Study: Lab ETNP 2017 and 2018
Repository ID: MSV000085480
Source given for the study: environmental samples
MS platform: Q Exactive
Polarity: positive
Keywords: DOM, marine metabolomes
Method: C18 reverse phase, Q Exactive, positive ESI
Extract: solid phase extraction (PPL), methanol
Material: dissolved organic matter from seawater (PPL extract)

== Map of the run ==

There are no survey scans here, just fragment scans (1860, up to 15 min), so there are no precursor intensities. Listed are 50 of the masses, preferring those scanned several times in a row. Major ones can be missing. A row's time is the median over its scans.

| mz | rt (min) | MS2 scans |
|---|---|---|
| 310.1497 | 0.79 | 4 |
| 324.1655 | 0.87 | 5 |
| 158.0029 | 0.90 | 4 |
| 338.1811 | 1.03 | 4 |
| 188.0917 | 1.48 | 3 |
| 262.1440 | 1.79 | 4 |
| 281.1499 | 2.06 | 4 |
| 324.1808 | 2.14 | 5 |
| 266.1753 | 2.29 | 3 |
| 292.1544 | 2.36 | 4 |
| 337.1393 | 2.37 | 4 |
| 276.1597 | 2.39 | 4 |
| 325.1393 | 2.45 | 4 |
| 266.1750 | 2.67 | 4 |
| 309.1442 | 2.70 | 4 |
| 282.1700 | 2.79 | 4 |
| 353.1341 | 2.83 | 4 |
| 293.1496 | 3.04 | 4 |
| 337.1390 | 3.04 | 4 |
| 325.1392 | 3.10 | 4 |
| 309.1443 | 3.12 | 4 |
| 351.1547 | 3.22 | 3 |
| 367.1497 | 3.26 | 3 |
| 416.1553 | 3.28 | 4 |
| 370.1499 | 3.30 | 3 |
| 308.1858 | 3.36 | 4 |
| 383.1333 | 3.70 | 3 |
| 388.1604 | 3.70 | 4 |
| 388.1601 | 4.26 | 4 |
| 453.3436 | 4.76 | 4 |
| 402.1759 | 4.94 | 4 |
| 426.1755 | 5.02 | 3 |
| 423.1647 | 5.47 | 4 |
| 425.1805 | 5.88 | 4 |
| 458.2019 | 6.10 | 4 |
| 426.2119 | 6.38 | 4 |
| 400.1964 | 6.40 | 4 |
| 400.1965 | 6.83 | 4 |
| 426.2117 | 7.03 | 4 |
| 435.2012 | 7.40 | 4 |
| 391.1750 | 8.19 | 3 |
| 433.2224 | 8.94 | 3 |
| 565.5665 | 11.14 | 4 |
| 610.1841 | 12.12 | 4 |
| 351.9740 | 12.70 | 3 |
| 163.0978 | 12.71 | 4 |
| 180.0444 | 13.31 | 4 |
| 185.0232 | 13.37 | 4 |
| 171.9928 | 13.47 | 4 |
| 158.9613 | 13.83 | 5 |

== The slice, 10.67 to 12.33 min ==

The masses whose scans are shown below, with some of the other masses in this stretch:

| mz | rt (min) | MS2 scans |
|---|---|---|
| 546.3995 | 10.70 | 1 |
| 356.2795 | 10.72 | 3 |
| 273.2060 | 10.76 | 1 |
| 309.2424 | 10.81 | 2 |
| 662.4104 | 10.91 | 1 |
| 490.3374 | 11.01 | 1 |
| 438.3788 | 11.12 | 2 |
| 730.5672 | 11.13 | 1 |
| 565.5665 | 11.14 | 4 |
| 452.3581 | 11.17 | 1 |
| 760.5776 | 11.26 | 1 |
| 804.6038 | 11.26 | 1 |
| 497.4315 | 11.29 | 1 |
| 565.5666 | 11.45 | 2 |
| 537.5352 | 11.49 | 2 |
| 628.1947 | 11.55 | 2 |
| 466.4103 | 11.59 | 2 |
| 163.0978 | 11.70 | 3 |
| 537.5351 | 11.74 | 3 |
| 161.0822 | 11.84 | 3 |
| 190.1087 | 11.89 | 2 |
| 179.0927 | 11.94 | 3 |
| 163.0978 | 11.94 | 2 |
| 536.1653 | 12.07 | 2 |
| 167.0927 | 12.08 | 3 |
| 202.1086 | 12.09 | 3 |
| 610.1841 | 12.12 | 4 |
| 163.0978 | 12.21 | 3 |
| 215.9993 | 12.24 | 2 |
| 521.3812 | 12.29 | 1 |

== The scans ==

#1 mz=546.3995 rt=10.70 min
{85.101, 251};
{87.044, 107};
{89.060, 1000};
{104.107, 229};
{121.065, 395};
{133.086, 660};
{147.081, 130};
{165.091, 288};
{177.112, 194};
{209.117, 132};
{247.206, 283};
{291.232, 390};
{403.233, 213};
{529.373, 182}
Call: Composition C29H56NO8+; not identified further. Confidence 1.00.
Assigned peaks:
- 529.373 = C29H53O8+ loss of NH3
- 403.233 = C20H35O8+
- 291.232 = C19H31O2+
- 247.206 = C17H27O+
- 209.117 = C12H17O3+
- 165.091 = C10H13O2+
- 147.081 = C10H11O+
- 121.065 = C8H9O+
- 87.044 = C4H7O2+
- 85.101 = C6H13+

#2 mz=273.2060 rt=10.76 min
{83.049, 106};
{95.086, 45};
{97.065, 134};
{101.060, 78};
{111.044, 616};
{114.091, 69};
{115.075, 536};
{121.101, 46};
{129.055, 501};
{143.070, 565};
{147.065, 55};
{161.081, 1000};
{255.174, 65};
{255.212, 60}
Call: C15H29O4+; most likely C15H28O4 as [M+H]+. No structure assigned. Confidence 0.97. Likely class: Fatty Acyls.
Assigned peaks:
- 161.081 = C7H13O4+
- 147.065 = C6H11O4+
- 143.070 = C7H11O3+
- 129.055 = C6H9O3+
- 121.101 = C9H13+
- 115.075 = C6H11O2+
- 111.044 = C6H7O2+
- 101.060 = C5H9O2+
- 97.065 = C6H9O+
- 95.086 = C7H11+
- 83.049 = C5H7O+

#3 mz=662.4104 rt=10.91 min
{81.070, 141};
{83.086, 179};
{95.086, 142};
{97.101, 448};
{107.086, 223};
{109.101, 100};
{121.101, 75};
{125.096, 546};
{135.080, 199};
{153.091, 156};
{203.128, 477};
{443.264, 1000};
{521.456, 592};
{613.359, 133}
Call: C33H60NO12+; most likely C33H56O12 as [M+NH4]+. No structure assigned. Confidence 0.96.
Assigned peaks:
- 613.359 = C32H53O11+
- 443.264 = C23H39O8+
- 203.128 = C10H19O4+
- 153.091 = C9H13O2+
- 135.080 = C9H11O+
- 125.096 = C8H13O+
- 121.101 = C9H13+
- 109.101 = C8H13+
- 107.086 = C8H11+
- 97.101 = C7H13+
- 95.086 = C7H11+
- 83.086 = C6H11+
- 81.070 = C6H9+
Structure candidates for C33H56O12 [M+NH4]+, most likely first:
- COC(=O)CCCCCCCC(=O)OCC(COC(=O)CCCCCCCC(=O)OC)OC(=O)CCCCCCCC(=O)OC (in silico): 17%
- something else: 83%

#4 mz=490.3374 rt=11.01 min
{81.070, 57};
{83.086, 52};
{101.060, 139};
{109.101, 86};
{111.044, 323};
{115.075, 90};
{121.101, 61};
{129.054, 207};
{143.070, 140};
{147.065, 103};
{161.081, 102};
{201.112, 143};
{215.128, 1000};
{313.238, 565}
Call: C25H48NO8+; most likely C25H44O8 as [M+NH4]+. No structure assigned. Confidence 0.97.
Assigned peaks:
- 313.238 = C18H33O4+
- 215.128 = C11H19O4+
- 201.112 = C10H17O4+
- 161.081 = C7H13O4+
- 147.065 = C6H11O4+
- 143.070 = C7H11O3+
- 129.054 = C6H9O3+
- 121.101 = C9H13+
- 115.075 = C6H11O2+
- 111.044 = C6H7O2+
- 109.101 = C8H13+
- 101.060 = C5H9O2+
- 83.086 = C6H11+
- 81.070 = C6H9+

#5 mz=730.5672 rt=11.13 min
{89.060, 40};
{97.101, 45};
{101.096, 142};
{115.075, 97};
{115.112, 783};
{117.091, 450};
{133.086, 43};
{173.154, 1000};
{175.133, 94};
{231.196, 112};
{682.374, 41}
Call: C37H80NO12+; most likely C37H76O12 as [M+NH4]+. No structure assigned. Confidence 0.90. Likely class: Organooxygen compounds.
Assigned peaks:
- 231.196 = C13H27O3+
- 175.133 = C9H19O3+
- 173.154 = C10H21O2+
- 133.086 = C6H13O3+
- 117.091 = C6H13O2+
- 115.112 = C7H15O+
- 115.075 = C6H11O2+
- 101.096 = C6H13O+
- 97.101 = C7H13+
- 89.060 = C4H9O2+
Structure candidates for C37H76O12 [M+NH4]+, most likely first:
- CCCCOCC(C)OCC(C)OCC(C)OCC(C)OCC(C)OCC(C)OCC(C)OCC(C)OCC(C)OCC(C)OCC(C)O: 38%
- CCCCOC(C)COC(C)COC(C)COC(C)COC(C)COC(C)COC(C)COC(C)COC(C)COC(C)COC(C)CO: 13%
- CCCCOCCCOCCCOCCCOCCCOCCCOCCCOCCCOCCCOCCCOCCCOCCCO: 3%
- something else: 46%

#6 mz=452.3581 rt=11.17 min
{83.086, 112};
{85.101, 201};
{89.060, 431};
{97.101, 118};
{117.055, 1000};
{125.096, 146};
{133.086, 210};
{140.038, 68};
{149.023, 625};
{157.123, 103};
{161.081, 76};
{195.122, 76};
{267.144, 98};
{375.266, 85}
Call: C23H50NO7+; most likely C23H46O7 as [M+NH4]+. No structure assigned. Confidence 0.95.
Assigned peaks:
- 267.144 = C11H23O7+
- 195.122 = C8H19O5+
- 161.081 = C7H13O4+
- 157.123 = C9H17O2+
- 133.086 = C6H13O3+
- 125.096 = C8H13O+
- 117.055 = C5H9O3+
- 97.101 = C7H13+
- 89.060 = C4H9O2+
- 85.101 = C6H13+
- 83.086 = C6H11+

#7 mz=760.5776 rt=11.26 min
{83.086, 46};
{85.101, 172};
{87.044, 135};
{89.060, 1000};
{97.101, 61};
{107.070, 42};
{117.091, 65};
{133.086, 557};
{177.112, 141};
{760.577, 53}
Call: C38H82NO13+; most likely C38H78O13 as [M+NH4]+. No structure assigned. Confidence 0.97. Likely class: Organooxygen compounds.
Assigned peaks:
- 760.577 = C38H82NO13+ (precursor)
- 177.112 = C8H17O4+
- 133.086 = C6H13O3+
- 117.091 = C6H13O2+
- 107.070 = C4H11O3+
- 97.101 = C7H13+
- 89.060 = C4H9O2+
- 87.044 = C4H7O2+
- 85.101 = C6H13+
- 83.086 = C6H11+

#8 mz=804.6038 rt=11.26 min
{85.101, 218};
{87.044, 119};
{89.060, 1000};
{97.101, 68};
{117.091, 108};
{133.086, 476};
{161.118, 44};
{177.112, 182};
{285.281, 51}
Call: C40H86NO14+; most likely C40H82O14 as [M+NH4]+. No structure assigned. Confidence 0.93. Likely class: Organooxygen compounds.
Assigned peaks:
- 177.112 = C8H17O4+
- 161.118 = C8H17O3+
- 133.086 = C6H13O3+
- 117.091 = C6H13O2+
- 97.101 = C7H13+
- 89.060 = C4H9O2+
- 87.044 = C4H7O2+
- 85.101 = C6H13+
Structure candidates for C40H82O14 [M+NH4]+, most likely first:
- CCCCCCCCCCCCCCOCCOCCOCCOCCOCCOCCOCCOCCOCCOCCOCCOCCOCCO: 49%
- something else: 51%

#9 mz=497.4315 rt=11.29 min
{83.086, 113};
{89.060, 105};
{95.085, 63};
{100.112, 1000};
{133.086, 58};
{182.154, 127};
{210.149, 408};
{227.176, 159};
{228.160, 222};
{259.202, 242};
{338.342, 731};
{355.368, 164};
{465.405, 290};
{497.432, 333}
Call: C29H57N2O4+; most likely C29H56N2O4 as [M+H]+. No structure assigned. Confidence 0.98. Likely class: Fatty Acyls.
Assigned peaks:
- 497.432 = C29H57N2O4+ (precursor)
- 465.405 = C28H53N2O3+ loss of CH4O
- 355.368 = C22H47N2O+
- 338.342 = C22H44NO+
- 259.202 = C13H27N2O3+
- 228.160 = C12H22NO3+
- 227.176 = C12H23N2O2+
- 210.149 = C12H20NO2+
- 182.154 = C11H20NO+
- 100.112 = C6H14N+
- 95.085 = C7H11+
- 83.086 = C6H11+

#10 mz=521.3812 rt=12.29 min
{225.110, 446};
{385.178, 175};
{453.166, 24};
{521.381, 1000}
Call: C29H54NaO6+; most likely C29H54O6 as [M+Na]+. No structure assigned. Confidence 0.92. Likely class: Fatty Acyls. Another ion of the same compound would help confirm this.
Assigned peaks:
- 521.381 = C29H54NaO6+ (precursor)
- 225.110 = C10H18NaO4+

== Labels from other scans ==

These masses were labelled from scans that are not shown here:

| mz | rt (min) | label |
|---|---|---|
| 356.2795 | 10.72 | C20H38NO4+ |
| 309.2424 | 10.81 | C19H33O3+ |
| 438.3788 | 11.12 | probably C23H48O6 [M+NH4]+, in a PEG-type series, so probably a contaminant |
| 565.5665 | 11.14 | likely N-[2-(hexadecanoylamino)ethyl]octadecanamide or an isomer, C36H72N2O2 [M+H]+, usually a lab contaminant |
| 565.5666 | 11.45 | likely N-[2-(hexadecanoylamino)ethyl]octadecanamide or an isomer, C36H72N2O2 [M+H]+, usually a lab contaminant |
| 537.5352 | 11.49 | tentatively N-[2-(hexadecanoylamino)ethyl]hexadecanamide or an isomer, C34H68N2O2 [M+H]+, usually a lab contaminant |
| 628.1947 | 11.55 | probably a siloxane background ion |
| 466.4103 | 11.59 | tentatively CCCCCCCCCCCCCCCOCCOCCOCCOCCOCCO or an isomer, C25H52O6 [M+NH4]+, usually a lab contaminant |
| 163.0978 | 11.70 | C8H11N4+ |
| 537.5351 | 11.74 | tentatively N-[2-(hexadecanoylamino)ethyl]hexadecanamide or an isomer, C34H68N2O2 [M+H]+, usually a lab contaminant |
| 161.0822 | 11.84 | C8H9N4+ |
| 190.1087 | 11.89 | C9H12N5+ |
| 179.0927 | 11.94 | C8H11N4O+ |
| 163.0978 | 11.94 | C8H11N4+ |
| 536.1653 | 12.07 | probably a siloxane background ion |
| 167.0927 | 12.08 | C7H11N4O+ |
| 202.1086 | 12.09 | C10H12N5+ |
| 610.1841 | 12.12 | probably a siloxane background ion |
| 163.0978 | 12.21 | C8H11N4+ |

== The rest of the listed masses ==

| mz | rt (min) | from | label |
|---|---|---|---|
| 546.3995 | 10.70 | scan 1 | C29H56NO8+, in a PEG-type series, so probably a contaminant |
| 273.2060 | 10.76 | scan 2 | probably C15H28O4 [M+H]+ |
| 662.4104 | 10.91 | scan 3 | probably C33H56O12 [M+NH4]+ |
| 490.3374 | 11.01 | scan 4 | probably C25H44O8 [M+NH4]+ |
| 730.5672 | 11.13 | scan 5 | probably C37H76O12 [M+NH4]+ |
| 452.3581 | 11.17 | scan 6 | probably C23H46O7 [M+NH4]+ |
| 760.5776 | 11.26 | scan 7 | probably C38H78O13 [M+NH4]+ |
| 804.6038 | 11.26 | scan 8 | probably C40H82O14 [M+NH4]+ |
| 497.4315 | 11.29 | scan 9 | probably C29H56N2O4 [M+H]+ |
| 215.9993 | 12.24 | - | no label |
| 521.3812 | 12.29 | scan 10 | probably C29H54O6 [M+Na]+ |